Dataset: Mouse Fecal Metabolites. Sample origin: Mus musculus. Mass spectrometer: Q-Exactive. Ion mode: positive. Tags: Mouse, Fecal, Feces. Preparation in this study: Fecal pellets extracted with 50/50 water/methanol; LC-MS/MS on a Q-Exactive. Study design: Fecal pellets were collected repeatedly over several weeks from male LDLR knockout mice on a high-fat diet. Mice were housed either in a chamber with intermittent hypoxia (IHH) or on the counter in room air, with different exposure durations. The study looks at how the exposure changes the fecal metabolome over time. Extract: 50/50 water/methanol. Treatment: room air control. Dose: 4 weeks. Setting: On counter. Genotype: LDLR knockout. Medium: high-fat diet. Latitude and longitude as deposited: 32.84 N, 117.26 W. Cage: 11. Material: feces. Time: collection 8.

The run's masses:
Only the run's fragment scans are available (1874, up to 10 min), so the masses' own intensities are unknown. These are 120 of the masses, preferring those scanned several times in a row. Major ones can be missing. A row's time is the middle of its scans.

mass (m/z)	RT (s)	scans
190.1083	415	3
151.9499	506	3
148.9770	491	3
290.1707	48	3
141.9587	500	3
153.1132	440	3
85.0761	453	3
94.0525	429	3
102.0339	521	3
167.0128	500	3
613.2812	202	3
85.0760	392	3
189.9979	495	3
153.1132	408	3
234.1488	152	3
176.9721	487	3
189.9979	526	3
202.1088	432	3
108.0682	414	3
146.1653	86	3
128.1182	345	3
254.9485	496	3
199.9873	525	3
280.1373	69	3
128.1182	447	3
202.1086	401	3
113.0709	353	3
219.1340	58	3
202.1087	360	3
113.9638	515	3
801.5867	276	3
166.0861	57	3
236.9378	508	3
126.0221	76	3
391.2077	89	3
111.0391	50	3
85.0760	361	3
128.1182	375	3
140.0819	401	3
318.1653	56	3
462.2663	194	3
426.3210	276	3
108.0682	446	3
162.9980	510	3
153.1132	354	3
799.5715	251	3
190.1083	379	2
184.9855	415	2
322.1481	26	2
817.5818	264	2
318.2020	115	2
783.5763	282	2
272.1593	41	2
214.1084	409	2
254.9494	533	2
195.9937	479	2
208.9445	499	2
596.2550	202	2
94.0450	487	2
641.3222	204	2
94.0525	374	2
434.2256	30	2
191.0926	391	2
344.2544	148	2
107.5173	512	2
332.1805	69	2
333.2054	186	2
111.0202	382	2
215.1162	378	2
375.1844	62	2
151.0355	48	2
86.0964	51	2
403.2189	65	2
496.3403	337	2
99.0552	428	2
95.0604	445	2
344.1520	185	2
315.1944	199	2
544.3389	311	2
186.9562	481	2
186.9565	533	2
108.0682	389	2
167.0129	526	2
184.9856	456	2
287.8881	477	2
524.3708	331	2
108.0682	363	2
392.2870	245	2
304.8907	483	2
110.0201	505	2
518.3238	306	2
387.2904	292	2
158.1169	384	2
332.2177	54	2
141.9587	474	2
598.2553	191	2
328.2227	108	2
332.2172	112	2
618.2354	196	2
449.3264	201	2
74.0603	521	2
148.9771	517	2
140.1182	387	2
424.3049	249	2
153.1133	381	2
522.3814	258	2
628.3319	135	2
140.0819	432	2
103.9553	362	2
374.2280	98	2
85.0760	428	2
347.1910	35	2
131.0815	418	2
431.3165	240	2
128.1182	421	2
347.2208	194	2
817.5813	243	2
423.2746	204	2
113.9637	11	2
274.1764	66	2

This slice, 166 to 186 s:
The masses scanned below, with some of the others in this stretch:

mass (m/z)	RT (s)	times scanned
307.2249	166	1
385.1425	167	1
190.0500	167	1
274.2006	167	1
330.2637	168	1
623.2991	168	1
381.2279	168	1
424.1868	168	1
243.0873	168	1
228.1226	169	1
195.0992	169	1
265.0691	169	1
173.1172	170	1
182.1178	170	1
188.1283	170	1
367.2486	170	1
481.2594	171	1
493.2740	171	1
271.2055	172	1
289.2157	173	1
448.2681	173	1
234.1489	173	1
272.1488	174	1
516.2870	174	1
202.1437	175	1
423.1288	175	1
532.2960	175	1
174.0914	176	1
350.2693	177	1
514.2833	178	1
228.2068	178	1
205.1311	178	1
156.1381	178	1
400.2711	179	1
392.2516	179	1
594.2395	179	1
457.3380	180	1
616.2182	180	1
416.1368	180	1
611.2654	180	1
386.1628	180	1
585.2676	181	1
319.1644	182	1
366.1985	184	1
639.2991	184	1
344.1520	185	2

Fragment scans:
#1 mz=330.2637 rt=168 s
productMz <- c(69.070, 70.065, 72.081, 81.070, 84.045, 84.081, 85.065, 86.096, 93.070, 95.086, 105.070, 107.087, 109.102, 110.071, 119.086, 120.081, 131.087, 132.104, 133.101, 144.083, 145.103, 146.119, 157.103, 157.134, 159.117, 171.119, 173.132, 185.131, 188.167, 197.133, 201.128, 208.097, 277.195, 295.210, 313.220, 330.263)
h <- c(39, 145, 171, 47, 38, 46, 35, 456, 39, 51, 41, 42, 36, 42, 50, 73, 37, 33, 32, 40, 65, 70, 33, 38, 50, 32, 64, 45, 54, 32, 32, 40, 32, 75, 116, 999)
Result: Best ion formula, uncertain: C18H36NO4+. The call may need more than this one scan.
Peaks:
  330.263 = C18H36NO4+ (precursor)
  173.132 = C13H17+
  159.117 = C12H15+
  133.101 = C10H13+
  119.086 = C9H11+
  109.102 = C8H13+
  107.087 = C8H11+
  105.070 = C8H9+
  95.086 = C7H11+
  93.070 = C7H9+
  85.065 = C5H9O+
  81.070 = C6H9+
  69.070 = C5H9+

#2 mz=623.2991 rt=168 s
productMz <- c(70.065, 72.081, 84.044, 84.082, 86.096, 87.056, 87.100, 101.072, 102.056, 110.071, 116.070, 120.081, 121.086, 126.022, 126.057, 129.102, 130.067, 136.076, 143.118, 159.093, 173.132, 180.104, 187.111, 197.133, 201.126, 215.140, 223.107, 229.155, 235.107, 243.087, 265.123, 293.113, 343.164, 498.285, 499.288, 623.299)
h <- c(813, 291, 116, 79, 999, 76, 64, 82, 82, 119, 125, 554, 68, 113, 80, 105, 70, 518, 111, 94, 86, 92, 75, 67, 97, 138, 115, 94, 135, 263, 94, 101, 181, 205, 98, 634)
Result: By mass alone: 120.081 C8H10N+, 116.070 C5H10NO2+, 102.056 C4H8NO2+, 101.072 C4H9N2O+, 87.056 C3H7N2O+, 86.096 C5H12N+, 84.082 C5H10N+, 84.044 C4H6NO+, 72.081 C4H10N+, 70.065 C4H8N+. Commonly read as 120.081 (phenylalanine immonium), 86.096 (leucine or isoleucine immonium), 70.065 (proline immonium), though other structures fit. No confident formula. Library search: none.

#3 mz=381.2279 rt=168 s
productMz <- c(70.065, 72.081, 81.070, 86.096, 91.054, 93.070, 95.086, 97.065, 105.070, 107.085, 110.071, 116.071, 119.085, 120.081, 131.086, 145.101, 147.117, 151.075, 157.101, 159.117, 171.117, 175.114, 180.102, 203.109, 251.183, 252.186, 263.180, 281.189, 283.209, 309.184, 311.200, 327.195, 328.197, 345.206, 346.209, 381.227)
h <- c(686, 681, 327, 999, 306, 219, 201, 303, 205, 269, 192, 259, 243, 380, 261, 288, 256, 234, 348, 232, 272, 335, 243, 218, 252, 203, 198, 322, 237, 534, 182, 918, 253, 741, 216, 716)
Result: Neutral losses: 2 H2O to 345.206, 3 H2O to 327.195, C5H7NO3 to 252.186. By mass alone: 171.117 C13H15+, 159.117 C12H15+, 157.101 C12H13+, 147.117 C11H15+, 145.101 C11H13+, 131.086 C10H11+, 120.081 C8H10N+, 119.085 C9H11+, 116.071 C5H10NO2+, 107.085 C8H11+, 105.070 C8H9+, 95.086 C7H11+, 93.070 C7H9+, 91.054 C7H7+, 86.096 C5H12N+, 81.070 C6H9+, 72.081 C4H10N+, 70.065 C4H8N+. Commonly read as 120.081 (phenylalanine immonium), 91.054 (benzyl or tropylium), 86.096 (leucine or isoleucine immonium), though other structures fit. Formula candidates: C22H29N4O2+ 0.49. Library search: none.

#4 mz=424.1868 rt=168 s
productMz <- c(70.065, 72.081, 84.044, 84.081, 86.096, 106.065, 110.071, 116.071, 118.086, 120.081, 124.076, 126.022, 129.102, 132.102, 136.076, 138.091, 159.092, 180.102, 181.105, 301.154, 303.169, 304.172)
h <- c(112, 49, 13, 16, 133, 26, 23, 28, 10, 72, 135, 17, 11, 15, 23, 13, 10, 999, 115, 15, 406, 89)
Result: By mass alone: 120.081 C8H10N+, 86.096 C5H12N+, 70.065 C4H8N+. Formula candidates: C23H26N3O5+ 0.32. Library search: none.

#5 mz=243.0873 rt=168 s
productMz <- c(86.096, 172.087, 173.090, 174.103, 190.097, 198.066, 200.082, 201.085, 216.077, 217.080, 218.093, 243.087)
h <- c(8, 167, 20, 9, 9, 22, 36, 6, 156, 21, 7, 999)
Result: C12H10N4O2, seen as [M+H]+. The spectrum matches lumichrome, Cc1cc2nc3[nH]c(=O)[nH]c(=O)c3nc2cc1C (MSI level 2). Class: Organoheterocyclic compounds / Pteridines and derivatives.
Peaks:
  243.087 = C12H11N4O2+ (precursor)
  216.077 = C11H10N3O2+ loss of HCN
  200.082 = C11H10N3O+ loss of HNCO
  198.066 = C11H8N3O+ loss of CH3NO
  172.087 = C10H10N3+ loss of C2HNO2

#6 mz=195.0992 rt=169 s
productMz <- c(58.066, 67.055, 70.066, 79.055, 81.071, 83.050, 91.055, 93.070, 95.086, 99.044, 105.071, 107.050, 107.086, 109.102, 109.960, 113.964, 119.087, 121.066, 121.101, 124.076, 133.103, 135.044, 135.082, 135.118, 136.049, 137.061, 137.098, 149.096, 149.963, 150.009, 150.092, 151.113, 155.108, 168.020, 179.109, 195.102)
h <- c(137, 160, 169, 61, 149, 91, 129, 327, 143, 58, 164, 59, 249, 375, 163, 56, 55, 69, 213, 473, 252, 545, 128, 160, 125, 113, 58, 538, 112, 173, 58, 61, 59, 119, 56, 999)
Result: By mass alone: 155.108 C9H15O2+, 109.102 C8H13+, 95.086 C7H11+, 81.071 C6H9+, 67.055 C5H7+, 58.066 C3H8N+. No confident formula. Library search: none.

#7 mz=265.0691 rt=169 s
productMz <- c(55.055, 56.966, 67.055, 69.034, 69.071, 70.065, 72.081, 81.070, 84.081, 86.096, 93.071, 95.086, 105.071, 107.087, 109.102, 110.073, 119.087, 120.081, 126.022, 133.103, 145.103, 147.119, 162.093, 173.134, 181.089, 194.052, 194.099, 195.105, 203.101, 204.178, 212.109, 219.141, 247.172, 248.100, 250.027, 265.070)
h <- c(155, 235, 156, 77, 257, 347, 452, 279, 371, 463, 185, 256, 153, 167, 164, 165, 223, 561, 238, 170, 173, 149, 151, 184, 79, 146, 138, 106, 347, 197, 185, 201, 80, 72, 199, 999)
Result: Appears at about the same time as scan 5, and the two masses fit one molecule, C12H10N4O2, as [M+H]+ there and [M+Na]+ here. So this ion is probably C12H10N4NaO2+.

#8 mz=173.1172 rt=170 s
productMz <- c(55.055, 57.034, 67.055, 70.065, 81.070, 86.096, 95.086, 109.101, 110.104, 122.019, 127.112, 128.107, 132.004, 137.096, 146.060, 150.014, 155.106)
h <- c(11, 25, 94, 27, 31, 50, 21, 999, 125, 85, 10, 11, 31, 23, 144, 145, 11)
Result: Likely formula C9H16O3 ([M+H]+, ion C9H17O3+).
Peaks:
  109.101 = C8H13+ loss of CH2O2 + H2O
  67.055 = C5H7+ loss of C4H10O3
Structure candidates for C9H16O3 [M+H]+, most likely first:
  FA 9:1+1O, O=CCCCCCCCC(=O)O, p=11%
  8-oxo-nonanoic acid, CC(=O)CCCCCCC(=O)O, p=9%
  other, p=80%

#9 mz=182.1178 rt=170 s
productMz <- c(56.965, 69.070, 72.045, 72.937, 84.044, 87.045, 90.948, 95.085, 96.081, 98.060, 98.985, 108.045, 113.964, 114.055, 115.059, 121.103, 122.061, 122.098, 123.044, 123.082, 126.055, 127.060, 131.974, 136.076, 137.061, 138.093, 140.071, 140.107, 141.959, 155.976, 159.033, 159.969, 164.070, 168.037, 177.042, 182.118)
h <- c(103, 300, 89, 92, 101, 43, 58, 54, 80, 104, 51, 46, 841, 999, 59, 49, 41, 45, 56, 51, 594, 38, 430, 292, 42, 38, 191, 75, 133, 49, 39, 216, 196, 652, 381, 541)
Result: Likely formula C10H15NO2 ([M+H]+, ion C10H16NO2+).

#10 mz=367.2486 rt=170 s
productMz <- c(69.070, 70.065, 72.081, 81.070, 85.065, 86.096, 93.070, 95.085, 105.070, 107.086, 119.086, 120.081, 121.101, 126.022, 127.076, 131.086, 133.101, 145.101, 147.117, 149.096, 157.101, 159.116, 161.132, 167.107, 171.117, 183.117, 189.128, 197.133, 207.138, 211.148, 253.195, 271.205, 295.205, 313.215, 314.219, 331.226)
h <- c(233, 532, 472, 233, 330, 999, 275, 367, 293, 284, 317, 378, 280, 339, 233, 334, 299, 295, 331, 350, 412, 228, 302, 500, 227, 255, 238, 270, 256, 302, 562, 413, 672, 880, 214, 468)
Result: Neutral losses: 2 H2O to 331.226, 3 H2O to 313.215. By mass alone: 161.132 C12H17+, 159.116 C12H15+, 157.101 C12H13+, 147.117 C11H15+, 145.101 C11H13+, 133.101 C10H13+, 131.086 C10H11+, 121.101 C9H13+, 120.081 C8H10N+, 119.086 C9H11+, 107.086 C8H11+, 105.070 C8H9+, 95.085 C7H11+, 93.070 C7H9+, 86.096 C5H12N+, 81.070 C6H9+, 72.081 C4H10N+, 70.065 C4H8N+, 69.070 C5H9+. Commonly read as 120.081 (phenylalanine immonium), 86.096 (leucine or isoleucine immonium), 70.065 (proline immonium), though other structures fit. Formula candidates: C22H31N4O+ 0.34. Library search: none.

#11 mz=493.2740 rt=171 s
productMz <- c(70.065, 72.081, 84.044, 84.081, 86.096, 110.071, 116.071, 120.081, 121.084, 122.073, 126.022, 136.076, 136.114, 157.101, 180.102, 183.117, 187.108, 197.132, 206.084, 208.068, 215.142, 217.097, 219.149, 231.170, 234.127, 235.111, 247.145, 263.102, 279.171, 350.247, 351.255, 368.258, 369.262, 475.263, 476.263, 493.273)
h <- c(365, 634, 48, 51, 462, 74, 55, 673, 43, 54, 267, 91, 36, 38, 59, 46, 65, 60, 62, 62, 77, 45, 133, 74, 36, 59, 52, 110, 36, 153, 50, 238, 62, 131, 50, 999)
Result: Neutral losses: H2O to 475.263. By mass alone: 120.081 C8H10N+, 116.071 C5H10NO2+, 86.096 C5H12N+, 84.081 C5H10N+, 84.044 C4H6NO+, 72.081 C4H10N+, 70.065 C4H8N+. Commonly read as 120.081 (phenylalanine immonium), 86.096 (leucine or isoleucine immonium), 70.065 (proline immonium), though other structures fit. Formula candidates: C22H41N2O10+ 0.45. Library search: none.

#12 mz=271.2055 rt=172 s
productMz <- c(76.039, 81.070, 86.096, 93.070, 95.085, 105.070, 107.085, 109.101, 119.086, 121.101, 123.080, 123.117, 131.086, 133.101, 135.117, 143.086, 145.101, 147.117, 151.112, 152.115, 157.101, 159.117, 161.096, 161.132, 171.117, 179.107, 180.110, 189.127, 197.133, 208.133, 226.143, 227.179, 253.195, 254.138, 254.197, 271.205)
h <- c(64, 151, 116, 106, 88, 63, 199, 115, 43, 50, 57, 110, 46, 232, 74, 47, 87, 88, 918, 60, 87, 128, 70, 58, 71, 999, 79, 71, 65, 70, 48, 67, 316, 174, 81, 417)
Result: Neutral losses: H2O to 253.195. By mass alone: 171.117 C13H15+, 161.132 C12H17+, 159.117 C12H15+, 157.101 C12H13+, 147.117 C11H15+, 145.101 C11H13+, 135.117 C10H15+, 133.101 C10H13+, 123.117 C9H15+, 121.101 C9H13+, 109.101 C8H13+, 107.085 C8H11+, 105.070 C8H9+, 95.085 C7H11+, 93.070 C7H9+, 81.070 C6H9+. No confident formula. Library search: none.

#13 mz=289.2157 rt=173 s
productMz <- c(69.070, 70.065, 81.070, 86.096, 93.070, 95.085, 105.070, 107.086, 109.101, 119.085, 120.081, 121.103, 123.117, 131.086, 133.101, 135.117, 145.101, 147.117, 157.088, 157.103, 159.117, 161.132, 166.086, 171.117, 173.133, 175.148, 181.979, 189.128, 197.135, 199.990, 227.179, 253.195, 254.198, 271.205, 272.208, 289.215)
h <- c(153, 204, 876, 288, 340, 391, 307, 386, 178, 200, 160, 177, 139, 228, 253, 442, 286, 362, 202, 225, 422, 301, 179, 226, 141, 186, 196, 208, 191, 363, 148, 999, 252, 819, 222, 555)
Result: Neutral losses: H2O to 271.205, 2 H2O to 253.195. By mass alone: 173.133 C13H17+, 161.132 C12H17+, 159.117 C12H15+, 147.117 C11H15+, 145.101 C11H13+, 135.117 C10H15+, 133.101 C10H13+, 131.086 C10H11+, 123.117 C9H15+, 119.085 C9H11+, 109.101 C8H13+, 107.086 C8H11+, 105.070 C8H9+, 95.085 C7H11+, 93.070 C7H9+, 86.096 C5H12N+, 81.070 C6H9+, 70.065 C4H8N+, 69.070 C5H9+. Commonly read as 86.096 (leucine or isoleucine immonium), 70.065 (proline immonium), though other structures fit. No confident formula. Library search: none.

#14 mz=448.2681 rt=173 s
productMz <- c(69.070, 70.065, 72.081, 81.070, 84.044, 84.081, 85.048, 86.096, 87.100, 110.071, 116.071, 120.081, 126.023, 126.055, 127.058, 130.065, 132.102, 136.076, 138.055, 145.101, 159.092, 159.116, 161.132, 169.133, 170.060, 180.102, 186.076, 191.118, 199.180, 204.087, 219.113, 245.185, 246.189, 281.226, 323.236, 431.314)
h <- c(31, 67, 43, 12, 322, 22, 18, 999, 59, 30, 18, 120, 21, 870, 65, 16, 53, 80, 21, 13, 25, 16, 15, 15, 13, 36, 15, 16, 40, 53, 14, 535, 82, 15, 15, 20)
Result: By mass alone: 120.081 C8H10N+, 86.096 C5H12N+, 84.044 C4H6NO+, 70.065 C4H8N+. Commonly read as 86.096 (leucine or isoleucine immonium), 84.044 (glutamate or glutamine fragment), though other structures fit. No confident formula. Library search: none.

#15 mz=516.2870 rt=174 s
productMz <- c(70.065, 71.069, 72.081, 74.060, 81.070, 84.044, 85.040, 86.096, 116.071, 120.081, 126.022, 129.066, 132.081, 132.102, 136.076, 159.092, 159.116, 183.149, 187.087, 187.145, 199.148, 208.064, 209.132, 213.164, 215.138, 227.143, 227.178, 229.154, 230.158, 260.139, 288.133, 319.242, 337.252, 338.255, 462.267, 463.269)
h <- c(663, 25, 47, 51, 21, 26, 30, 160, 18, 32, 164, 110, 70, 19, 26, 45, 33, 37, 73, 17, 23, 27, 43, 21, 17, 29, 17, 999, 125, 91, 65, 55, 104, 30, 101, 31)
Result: By mass alone: 132.081 C9H10N+, 86.096 C5H12N+, 74.060 C3H8NO+, 70.065 C4H8N+. Commonly read as 86.096 (leucine or isoleucine immonium), 70.065 (proline immonium), though other structures fit. No confident formula. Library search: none.

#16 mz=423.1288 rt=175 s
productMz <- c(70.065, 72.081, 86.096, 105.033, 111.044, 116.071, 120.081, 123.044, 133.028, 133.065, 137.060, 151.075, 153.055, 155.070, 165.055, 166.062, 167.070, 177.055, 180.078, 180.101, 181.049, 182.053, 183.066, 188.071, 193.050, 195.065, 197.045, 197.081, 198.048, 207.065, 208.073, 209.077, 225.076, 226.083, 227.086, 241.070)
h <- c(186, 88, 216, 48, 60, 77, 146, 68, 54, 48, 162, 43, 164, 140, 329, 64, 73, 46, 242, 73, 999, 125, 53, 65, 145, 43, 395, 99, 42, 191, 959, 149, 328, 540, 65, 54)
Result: By mass alone: 120.081 C8H10N+, 116.071 C5H10NO2+, 86.096 C5H12N+, 72.081 C4H10N+, 70.065 C4H8N+. Commonly read as 86.096 (leucine or isoleucine immonium), 70.065 (proline immonium), though other structures fit. Formula candidates: C21H19N4O6+ 0.10. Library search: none.

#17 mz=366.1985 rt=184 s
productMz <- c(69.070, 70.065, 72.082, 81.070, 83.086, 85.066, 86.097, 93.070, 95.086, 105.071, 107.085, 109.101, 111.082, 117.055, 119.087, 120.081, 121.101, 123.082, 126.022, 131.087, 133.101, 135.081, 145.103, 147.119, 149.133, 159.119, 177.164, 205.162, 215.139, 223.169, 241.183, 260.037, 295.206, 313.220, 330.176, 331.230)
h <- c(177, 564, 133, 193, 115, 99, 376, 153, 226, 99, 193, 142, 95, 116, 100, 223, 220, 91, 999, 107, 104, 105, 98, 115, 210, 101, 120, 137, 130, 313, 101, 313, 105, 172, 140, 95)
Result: Neutral losses: 2 H2O to 330.176. By mass alone: 149.133 C11H17+, 133.101 C10H13+, 123.082 C8H11O+, 121.101 C9H13+, 120.081 C8H10N+, 117.055 C5H9O3+, 111.082 C7H11O+, 109.101 C8H13+, 107.085 C8H11+, 105.071 C8H9+, 95.086 C7H11+, 93.070 C7H9+, 86.097 C5H12N+, 85.066 C5H9O+, 83.086 C6H11+, 81.070 C6H9+, 72.082 C4H10N+, 70.065 C4H8N+, 69.070 C5H9+. Commonly read as 120.081 (phenylalanine immonium), 86.097 (leucine or isoleucine immonium), 70.065 (proline immonium), though other structures fit. No confident formula. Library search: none.

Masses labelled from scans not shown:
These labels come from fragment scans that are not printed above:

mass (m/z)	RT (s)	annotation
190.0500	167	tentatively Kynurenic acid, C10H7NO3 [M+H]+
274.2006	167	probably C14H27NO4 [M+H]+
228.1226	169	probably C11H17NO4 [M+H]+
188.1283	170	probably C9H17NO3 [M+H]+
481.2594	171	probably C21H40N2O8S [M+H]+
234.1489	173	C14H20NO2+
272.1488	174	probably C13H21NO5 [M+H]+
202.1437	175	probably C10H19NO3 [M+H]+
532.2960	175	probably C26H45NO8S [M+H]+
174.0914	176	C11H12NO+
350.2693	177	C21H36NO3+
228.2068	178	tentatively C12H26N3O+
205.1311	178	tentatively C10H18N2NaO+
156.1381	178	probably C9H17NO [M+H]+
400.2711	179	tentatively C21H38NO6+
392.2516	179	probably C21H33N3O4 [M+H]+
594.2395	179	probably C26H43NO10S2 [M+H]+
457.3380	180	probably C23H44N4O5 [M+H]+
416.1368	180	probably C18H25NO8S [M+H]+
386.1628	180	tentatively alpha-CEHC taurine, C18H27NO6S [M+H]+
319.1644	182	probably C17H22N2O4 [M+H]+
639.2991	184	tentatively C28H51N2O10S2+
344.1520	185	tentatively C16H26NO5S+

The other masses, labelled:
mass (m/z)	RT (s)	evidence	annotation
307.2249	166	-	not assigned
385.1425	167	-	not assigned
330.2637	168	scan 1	tentatively C18H36NO4+
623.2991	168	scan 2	not assigned
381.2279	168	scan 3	not assigned
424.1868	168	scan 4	not assigned
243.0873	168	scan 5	putatively lumichrome, C12H10N4O2 [M+H]+
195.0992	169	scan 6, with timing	probably [M+Na]+ of the molecule that gives 173.1172 (C9H16O3)
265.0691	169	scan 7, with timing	probably [M+Na]+ of the molecule that gives 243.0873 (putatively lumichrome)
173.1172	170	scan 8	probably C9H16O3 [M+H]+
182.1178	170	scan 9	probably C10H15NO2 [M+H]+
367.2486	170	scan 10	not assigned
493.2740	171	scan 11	not assigned
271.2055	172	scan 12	not assigned
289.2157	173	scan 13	not assigned
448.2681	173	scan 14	not assigned
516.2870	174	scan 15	not assigned
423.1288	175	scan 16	not assigned
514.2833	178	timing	probably [M+H-H2O]+ of the molecule that gives 532.2960 (C26H45NO8S)
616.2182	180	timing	probably [M+Na]+ of the molecule that gives 594.2395 (C26H43NO10S2)
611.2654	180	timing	probably [M+NH4]+ of the molecule that gives 594.2395 (C26H43NO10S2)
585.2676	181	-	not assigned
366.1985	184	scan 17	not assigned

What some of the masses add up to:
- At 168 s, 2 masses probably come from one molecule, putatively lumichrome (C12H10N4O2): 243.0873 [M+H]+ and 265.0691 [M+Na]+.
- At 170 s, 2 masses probably come from one molecule, C9H16O3: 173.1172 [M+H]+ and 195.0992 [M+Na]+.
- At 175 s, 2 masses probably come from one molecule, C26H45NO8S: 532.2960 [M+H]+ and 514.2833 [M+H-H2O]+.
- At 179 s, 3 masses probably come from one molecule, C26H43NO10S2: 594.2395 [M+H]+, 616.2182 [M+Na]+ and 611.2654 [M+NH4]+.